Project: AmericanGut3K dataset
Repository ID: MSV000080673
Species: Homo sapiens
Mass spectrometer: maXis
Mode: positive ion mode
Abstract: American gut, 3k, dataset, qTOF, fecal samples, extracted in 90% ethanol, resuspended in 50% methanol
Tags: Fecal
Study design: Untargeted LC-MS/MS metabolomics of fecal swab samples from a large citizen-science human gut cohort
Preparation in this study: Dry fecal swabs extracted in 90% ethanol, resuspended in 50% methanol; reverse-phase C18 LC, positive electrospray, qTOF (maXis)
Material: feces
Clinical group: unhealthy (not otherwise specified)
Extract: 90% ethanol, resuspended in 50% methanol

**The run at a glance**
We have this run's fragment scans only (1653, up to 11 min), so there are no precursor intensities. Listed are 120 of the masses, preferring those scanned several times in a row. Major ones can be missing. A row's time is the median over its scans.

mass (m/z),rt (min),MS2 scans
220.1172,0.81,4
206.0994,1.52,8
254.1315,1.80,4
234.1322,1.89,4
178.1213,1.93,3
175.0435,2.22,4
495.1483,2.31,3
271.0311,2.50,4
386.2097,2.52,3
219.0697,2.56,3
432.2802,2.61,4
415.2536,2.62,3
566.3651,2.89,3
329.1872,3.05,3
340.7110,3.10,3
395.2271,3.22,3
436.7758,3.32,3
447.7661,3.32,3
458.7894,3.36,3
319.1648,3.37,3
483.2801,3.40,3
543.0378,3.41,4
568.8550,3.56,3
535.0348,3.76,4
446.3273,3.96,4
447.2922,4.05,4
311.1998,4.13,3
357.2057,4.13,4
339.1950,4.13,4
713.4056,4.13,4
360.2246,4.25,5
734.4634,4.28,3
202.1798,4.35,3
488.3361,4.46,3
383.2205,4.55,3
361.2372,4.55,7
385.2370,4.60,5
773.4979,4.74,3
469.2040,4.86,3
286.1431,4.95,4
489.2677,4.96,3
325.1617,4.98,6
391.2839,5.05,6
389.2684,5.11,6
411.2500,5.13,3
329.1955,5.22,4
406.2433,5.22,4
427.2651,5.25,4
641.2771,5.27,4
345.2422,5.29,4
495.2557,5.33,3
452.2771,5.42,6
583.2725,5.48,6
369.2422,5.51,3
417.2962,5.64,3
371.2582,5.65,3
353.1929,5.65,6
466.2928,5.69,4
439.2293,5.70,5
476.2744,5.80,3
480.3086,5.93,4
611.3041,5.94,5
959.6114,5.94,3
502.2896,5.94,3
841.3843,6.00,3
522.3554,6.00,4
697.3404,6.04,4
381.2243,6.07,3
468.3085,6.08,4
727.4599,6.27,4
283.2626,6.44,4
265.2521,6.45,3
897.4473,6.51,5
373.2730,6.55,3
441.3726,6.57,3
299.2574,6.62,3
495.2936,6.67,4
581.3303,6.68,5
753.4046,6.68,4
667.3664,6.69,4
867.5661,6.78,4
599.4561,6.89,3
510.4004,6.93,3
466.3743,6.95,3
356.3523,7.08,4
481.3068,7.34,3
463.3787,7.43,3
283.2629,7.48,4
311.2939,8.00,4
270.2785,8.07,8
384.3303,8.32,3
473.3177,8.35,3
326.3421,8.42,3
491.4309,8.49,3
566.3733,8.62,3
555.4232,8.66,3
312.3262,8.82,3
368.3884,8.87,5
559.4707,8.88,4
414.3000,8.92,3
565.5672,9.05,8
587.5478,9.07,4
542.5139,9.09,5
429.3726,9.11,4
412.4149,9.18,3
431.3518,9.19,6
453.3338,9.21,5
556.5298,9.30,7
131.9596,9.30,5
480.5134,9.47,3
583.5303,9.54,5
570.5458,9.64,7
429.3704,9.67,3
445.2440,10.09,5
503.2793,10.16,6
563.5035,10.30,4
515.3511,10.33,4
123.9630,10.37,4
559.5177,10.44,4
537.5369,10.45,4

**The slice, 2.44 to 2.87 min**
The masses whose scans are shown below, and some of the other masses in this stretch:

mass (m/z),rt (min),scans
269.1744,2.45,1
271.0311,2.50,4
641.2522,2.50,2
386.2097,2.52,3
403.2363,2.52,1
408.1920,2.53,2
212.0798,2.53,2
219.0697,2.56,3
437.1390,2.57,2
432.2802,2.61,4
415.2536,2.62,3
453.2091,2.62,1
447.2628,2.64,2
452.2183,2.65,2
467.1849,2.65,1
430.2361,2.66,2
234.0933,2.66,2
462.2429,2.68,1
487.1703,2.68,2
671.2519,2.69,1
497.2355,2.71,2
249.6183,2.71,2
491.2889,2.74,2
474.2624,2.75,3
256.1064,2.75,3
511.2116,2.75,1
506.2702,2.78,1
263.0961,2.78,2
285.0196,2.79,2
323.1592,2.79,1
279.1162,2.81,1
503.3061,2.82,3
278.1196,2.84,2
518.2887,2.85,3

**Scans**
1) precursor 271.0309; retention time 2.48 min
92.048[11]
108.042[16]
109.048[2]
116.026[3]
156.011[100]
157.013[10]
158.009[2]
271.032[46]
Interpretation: [M+H]+, C9H10N4O2S2, Cc1nnc(NS(=O)(=O)c2ccc(N)cc2)s1, sulfamethizole [level 2] Isomers are not excluded.
Fragment ions:
  92.048: C6H6N+ (piece *c1ccc(N)cc1)
  116.026: C3H6N3S+ (C6H5NO2S lost)
  156.011: C6H6NO2S+ (piece *S(=O)(=O)c1ccc(N)cc1)
  158.009: C6H8NS2+ (C3H3N3O2 lost)
  271.032: C9H11N4O2S2+ precursor

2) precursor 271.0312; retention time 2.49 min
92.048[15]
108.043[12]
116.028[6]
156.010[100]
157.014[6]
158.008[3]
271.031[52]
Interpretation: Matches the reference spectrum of sulfamethizole. Formula C9H10N4O2S2, ion [M+H]+, structure Cc1nnc(NS(=O)(=O)c2ccc(N)cc2)s1.
Fragment ions:
  92.048: C6H6N+ (piece *c1ccc(N)cc1)
  116.028: C3H6N3S+ (C6H5NO2S lost)
  156.010: C6H6NO2S+ (piece *S(=O)(=O)c1ccc(N)cc1)
  158.008: C6H8NS2+ (C3H3N3O2 lost)
  271.031: C9H11N4O2S2+ precursor

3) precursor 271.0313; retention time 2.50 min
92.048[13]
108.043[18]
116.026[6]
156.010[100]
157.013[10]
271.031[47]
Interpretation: sulfamethizole, C9H10N4O2S2, [M+H]+, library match (level 2). SMILES Cc1nnc(NS(=O)(=O)c2ccc(N)cc2)s1 A positional isomer or stereoisomer could give the same spectrum.
Fragment ions:
  92.048: C6H6N+ (piece *c1ccc(N)cc1)
  108.043: C6H6NO+ (C3H5N3OS2 lost)
  116.026: C3H6N3S+ (C6H5NO2S lost)
  156.010: C6H6NO2S+ (piece *S(=O)(=O)c1ccc(N)cc1)
  271.031: C9H11N4O2S2+ precursor

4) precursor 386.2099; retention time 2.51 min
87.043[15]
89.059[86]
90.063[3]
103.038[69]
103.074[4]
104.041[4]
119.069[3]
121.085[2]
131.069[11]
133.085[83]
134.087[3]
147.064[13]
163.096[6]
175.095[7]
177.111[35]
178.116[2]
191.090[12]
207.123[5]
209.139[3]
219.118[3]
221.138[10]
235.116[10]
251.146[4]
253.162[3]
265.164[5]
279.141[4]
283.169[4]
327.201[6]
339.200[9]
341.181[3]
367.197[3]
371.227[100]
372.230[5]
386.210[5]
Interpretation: Reads as magnesium adduct ion (MgC13H34N2O9+). Estimated probability 0.74.

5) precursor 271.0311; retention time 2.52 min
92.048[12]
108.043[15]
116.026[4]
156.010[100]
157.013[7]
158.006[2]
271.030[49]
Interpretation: Level 2: sulfamethizole | C9H10N4O2S2 | [M+H]+ | Cc1nnc(NS(=O)(=O)c2ccc(N)cc2)s1.
Fragment ions:
  92.048: C6H6N+ (piece *c1ccc(N)cc1)
  108.043: C6H6NO+ (C3H5N3OS2 lost)
  116.026: C3H6N3S+ (C6H5NO2S lost)
  156.010: C6H6NO2S+ (piece *S(=O)(=O)c1ccc(N)cc1)
  271.030: C9H11N4O2S2+ precursor

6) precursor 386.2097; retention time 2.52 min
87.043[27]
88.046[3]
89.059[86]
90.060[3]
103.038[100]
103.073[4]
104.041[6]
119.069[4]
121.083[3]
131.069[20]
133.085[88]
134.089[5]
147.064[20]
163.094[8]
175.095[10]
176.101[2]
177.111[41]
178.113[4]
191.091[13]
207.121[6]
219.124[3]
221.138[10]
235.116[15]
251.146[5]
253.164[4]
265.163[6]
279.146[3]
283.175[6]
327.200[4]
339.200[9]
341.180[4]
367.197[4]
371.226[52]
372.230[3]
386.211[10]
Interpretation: Reads as magnesium adduct ion (MgC13H34N2O9+). Estimated probability 0.74.

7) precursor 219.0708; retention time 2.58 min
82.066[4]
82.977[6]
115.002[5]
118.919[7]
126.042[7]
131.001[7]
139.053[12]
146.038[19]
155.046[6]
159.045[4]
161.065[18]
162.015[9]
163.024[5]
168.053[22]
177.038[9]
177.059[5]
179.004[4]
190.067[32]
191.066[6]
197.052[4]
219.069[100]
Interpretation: Neutral losses: C2H2O to 177.059.

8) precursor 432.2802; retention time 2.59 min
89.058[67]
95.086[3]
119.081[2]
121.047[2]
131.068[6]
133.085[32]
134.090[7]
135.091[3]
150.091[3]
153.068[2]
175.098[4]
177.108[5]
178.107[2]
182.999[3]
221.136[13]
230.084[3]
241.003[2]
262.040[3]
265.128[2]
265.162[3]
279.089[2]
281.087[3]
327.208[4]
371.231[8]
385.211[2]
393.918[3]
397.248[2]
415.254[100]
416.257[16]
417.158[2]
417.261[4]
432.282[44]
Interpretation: Likely Nonaethylene glycol, OCCOCCOCCOCCOCCOCCOCCOCCOCCO (C18H38O10, [M+NH4]+). Estimated probability 0.84.
Possible structures for C18H38O10 [M+NH4]+ (probability):
  Nonaethylene glycol, OCCOCCOCCOCCOCCOCCOCCOCCOCCO: 0.84
  none of these: 0.16
Fragment ions:
  89.058: C4H9O2+ (piece *CCOCCO)
  133.085: C6H13O3+ (piece *CCOCCOCCO)
  221.136: C10H21O5+ (piece *CCOCCOCCOCCOCCO)
  415.254: C18H39O10+ (NH3 lost)
  432.282: C18H42NO10+ precursor

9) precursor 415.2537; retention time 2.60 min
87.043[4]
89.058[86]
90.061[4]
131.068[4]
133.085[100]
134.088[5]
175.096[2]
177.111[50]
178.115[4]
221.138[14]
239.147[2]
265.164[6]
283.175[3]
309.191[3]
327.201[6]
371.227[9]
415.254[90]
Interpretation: Comes out with scan 8, and the two masses fit one molecule, C18H38O10, as [M+NH4]+ there and [M+H]+ here. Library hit: Nonaethylene glycol; C18H38O10; [M+H]+; OCCOCCOCCOCCOCCOCCOCCOCCOCCO.
Fragment ions:
  87.043: C4H7O2+
  89.058: C4H9O2+ (piece *CCOCCO)
  131.068: C6H11O3+
  133.085: C6H13O3+ (piece *CCOCCOCCO)
  175.096: C8H15O4+
  177.111: C8H17O4+ (piece *CCOCCOCCOCCO)
  221.138: C10H21O5+ (piece *CCOCCOCCOCCOCCO)
  239.147: C10H23O6+ (piece *OCCOCCOCCOCCOCCO)
  265.164: C12H25O6+ (piece *CCOCCOCCOCCOCCOCCO)
  283.175: C12H27O7+ (piece *OCCOCCOCCOCCOCCOCCO)
  309.191: C14H29O7+ (piece *CCOCCOCCOCCOCCOCCOCCO)
  327.201: C14H31O8+ (piece *OCCOCCOCCOCCOCCOCCOCCO)
  371.227: C16H35O9+ (C2H4O lost)
  415.254: C18H39O10+ precursor

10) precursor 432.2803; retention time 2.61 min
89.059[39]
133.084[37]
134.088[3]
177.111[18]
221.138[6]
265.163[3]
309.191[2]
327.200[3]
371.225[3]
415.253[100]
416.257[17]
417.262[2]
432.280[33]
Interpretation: Likely Nonaethylene glycol, OCCOCCOCCOCCOCCOCCOCCOCCOCCO (C18H38O10, [M+NH4]+). Estimated probability 0.87.
Possible structures for C18H38O10 [M+NH4]+ (probability):
  Nonaethylene glycol, OCCOCCOCCOCCOCCOCCOCCOCCOCCO: 0.87
  none of these: 0.13
Fragment ions:
  89.059: C4H9O2+ (piece *CCOCCO)
  133.084: C6H13O3+ (piece *CCOCCOCCO)
  177.111: C8H17O4+ (piece *CCOCCOCCOCCO)
  221.138: C10H21O5+ (piece *CCOCCOCCOCCOCCO)
  415.253: C18H39O10+ (NH3 lost)
  432.280: C18H42NO10+ precursor

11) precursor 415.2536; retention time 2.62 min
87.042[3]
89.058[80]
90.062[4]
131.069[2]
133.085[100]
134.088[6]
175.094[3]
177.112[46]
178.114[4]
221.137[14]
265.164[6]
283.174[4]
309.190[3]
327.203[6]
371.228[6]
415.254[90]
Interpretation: Elutes with scan 8, and together they fit one molecule, C18H38O10, as [M+NH4]+ there and [M+H]+ here. Neutral formula C18H38O10 ([M+H]+); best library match Nonaethylene glycol, SMILES C(COCCOCCO)OCCOCCOCCOCCOCCOCCO. Stereochemistry is not determined.
Fragment ions:
  87.042: C4H7O2+
  89.058: C4H9O2+ (piece *CCOCCO)
  131.069: C6H11O3+
  133.085: C6H13O3+ (piece *CCOCCOCCO)
  175.094: C8H15O4+
  177.112: C8H17O4+ (piece *CCOCCOCCOCCO)
  221.137: C10H21O5+ (piece *CCOCCOCCOCCOCCO)
  265.164: C12H25O6+ (piece *CCOCCOCCOCCOCCOCCO)
  283.174: C12H27O7+ (piece *OCCOCCOCCOCCOCCOCCO)
  309.190: C14H29O7+ (piece *CCOCCOCCOCCOCCOCCOCCO)
  371.228: C16H35O9+ (C2H4O lost)
  415.254: C18H39O10+ precursor

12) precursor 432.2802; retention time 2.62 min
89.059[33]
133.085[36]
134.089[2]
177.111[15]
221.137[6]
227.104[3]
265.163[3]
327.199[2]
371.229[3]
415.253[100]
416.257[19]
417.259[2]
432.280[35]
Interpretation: Likely Nonaethylene glycol, OCCOCCOCCOCCOCCOCCOCCOCCOCCO (C18H38O10, [M+NH4]+). Estimated probability 0.87.
Possible structures for C18H38O10 [M+NH4]+ (probability):
  Nonaethylene glycol, OCCOCCOCCOCCOCCOCCOCCOCCOCCO: 0.87
  none of these: 0.13
Fragment ions:
  89.059: C4H9O2+ (piece *CCOCCO)
  133.085: C6H13O3+ (piece *CCOCCOCCO)
  177.111: C8H17O4+ (piece *CCOCCOCCOCCO)
  221.137: C10H21O5+ (piece *CCOCCOCCOCCOCCO)
  415.253: C18H39O10+ (NH3 lost)
  432.280: C18H42NO10+ precursor

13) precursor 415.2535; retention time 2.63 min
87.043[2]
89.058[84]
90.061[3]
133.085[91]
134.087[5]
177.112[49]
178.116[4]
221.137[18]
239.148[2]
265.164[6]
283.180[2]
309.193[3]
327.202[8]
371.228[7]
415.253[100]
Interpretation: Comes out with scan 8, and together they fit one molecule, C18H38O10, as [M+NH4]+ there and [M+H]+ here. C18H38O10, seen as [M+H]+. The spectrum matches Nonaethylene glycol, OCCOCCOCCOCCOCCOCCOCCOCCOCCO (MSI level 2).
Fragment ions:
  87.043: C4H7O2+
  89.058: C4H9O2+ (piece *CCOCCO)
  133.085: C6H13O3+ (piece *CCOCCOCCO)
  177.112: C8H17O4+ (piece *CCOCCOCCOCCO)
  221.137: C10H21O5+ (piece *CCOCCOCCOCCOCCO)
  239.148: C10H23O6+ (piece *OCCOCCOCCOCCOCCO)
  265.164: C12H25O6+ (piece *CCOCCOCCOCCOCCOCCO)
  327.202: C14H31O8+ (piece *OCCOCCOCCOCCOCCOCCOCCO)
  371.228: C16H35O9+ (C2H4O lost)
  415.253: C18H39O10+ precursor

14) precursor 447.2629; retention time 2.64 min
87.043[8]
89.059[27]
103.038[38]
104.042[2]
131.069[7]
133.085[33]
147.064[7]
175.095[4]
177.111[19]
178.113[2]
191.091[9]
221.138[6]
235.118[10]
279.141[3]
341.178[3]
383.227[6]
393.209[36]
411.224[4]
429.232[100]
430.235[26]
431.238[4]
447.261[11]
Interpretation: Small ions: 103.038 C4H7O3+, 89.059 C4H9O2+, 87.043 C4H7O2+.

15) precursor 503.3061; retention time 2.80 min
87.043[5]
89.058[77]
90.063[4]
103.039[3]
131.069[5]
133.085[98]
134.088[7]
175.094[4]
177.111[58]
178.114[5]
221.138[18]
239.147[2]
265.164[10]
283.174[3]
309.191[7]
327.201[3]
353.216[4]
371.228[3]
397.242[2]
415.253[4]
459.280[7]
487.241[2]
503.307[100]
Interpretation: Neutral formula C22H46O12 ([M+H]+); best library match undecaethylene glycol, SMILES OCCOCCOCCOCCOCCOCCOCCOCCOCCOCCOCCO.
Fragment ions:
  87.043: C4H7O2+
  89.058: C4H9O2+ (piece *CCOCCO)
  131.069: C6H11O3+
  133.085: C6H13O3+ (piece *CCOCCOCCO)
  175.094: C8H15O4+
  177.111: C8H17O4+ (piece *CCOCCOCCOCCO)
  221.138: C10H21O5+ (piece *CCOCCOCCOCCOCCO)
  239.147: C10H23O6+ (piece *OCCOCCOCCOCCOCCO)
  265.164: C12H25O6+ (piece *CCOCCOCCOCCOCCOCCO)
  283.174: C12H27O7+ (piece *OCCOCCOCCOCCOCCOCCO)
  327.201: C14H31O8+ (piece *OCCOCCOCCOCCOCCOCCOCCO)
  503.307: C22H47O12+ precursor

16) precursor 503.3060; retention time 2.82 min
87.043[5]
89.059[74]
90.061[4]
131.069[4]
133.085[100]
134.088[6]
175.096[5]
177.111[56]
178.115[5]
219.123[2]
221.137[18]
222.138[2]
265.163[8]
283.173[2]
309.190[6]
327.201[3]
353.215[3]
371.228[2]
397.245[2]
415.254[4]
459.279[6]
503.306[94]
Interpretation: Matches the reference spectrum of undecaethylene glycol. Formula C22H46O12, ion [M+H]+, structure OCCOCCOCCOCCOCCOCCOCCOCCOCCOCCOCCO.
Fragment ions:
  87.043: C4H7O2+
  89.059: C4H9O2+ (piece *CCOCCO)
  131.069: C6H11O3+
  133.085: C6H13O3+ (piece *CCOCCOCCO)
  175.096: C8H15O4+
  177.111: C8H17O4+ (piece *CCOCCOCCOCCO)
  221.137: C10H21O5+ (piece *CCOCCOCCOCCOCCO)
  265.163: C12H25O6+ (piece *CCOCCOCCOCCOCCOCCO)
  283.173: C12H27O7+ (piece *OCCOCCOCCOCCOCCOCCO)
  327.201: C14H31O8+ (piece *OCCOCCOCCOCCOCCOCCOCCO)
  503.306: C22H47O12+ precursor

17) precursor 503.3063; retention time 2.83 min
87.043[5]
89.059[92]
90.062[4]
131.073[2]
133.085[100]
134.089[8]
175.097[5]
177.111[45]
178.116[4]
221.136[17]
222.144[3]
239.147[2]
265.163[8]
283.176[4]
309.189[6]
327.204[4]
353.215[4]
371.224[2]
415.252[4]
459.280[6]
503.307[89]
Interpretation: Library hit: undecaethylene glycol; C22H46O12; [M+H]+; OCCOCCOCCOCCOCCOCCOCCOCCOCCOCCOCCO.
Fragment ions:
  87.043: C4H7O2+
  89.059: C4H9O2+ (piece *CCOCCO)
  133.085: C6H13O3+ (piece *CCOCCOCCO)
  177.111: C8H17O4+ (piece *CCOCCOCCOCCO)
  221.136: C10H21O5+ (piece *CCOCCOCCOCCOCCO)
  239.147: C10H23O6+ (piece *OCCOCCOCCOCCOCCO)
  265.163: C12H25O6+ (piece *CCOCCOCCOCCOCCOCCO)
  283.176: C12H27O7+ (piece *OCCOCCOCCOCCOCCOCCO)
  503.307: C22H47O12+ precursor

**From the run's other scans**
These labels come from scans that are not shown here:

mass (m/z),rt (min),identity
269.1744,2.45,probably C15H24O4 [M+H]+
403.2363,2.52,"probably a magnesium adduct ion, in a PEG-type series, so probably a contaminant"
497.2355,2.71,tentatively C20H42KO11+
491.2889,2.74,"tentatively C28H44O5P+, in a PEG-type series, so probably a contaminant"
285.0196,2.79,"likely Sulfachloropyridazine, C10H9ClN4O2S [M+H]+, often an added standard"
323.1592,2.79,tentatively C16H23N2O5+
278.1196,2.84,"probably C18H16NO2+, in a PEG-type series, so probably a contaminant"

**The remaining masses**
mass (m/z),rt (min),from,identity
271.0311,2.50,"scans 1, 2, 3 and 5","putatively sulfamethizole, C9H10N4O2S2 [M+H]+, often an added standard"
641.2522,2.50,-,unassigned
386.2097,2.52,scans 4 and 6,probably a magnesium adduct ion
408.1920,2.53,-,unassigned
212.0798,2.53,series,"probably an ethoxylated polymer, in a series 44.026 Da apart in neutral mass"
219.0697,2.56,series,"probably an ethoxylated polymer, in a series 44.026 Da apart in neutral mass"
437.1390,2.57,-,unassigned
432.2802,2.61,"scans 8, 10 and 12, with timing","probably [M+NH4]+ of the molecule that gives 415.2536 (putatively Nonaethylene glycol), usually a lab contaminant"
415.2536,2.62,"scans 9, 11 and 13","putatively Nonaethylene glycol, C18H38O10 [M+H]+, usually a lab contaminant"
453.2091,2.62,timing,"probably [M+K]+ of the molecule that gives 415.2536 (putatively Nonaethylene glycol), usually a lab contaminant"
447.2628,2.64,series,"probably an ethoxylated polymer, in a series 44.026 Da apart in neutral mass"
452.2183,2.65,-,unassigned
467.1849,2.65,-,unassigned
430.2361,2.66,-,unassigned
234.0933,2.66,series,"probably an ethoxylated polymer, in a series 44.026 Da apart in neutral mass"
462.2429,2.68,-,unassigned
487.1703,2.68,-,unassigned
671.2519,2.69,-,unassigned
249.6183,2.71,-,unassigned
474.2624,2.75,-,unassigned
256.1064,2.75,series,"probably an ethoxylated polymer, in a series 44.026 Da apart in neutral mass"
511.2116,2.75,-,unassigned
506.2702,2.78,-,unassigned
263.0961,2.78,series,"probably an ethoxylated polymer, in a series 44.026 Da apart in neutral mass"
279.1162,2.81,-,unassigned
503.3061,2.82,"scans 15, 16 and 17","putatively undecaethylene glycol, C22H46O12 [M+H]+, usually a lab contaminant"
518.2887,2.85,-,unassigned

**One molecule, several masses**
- At 2.62 min, 3 masses probably come from one molecule, putatively Nonaethylene glycol (C18H38O10), usually a lab contaminant: 415.2536 [M+H]+, 432.2802 [M+NH4]+ and 453.2091 [M+K]+.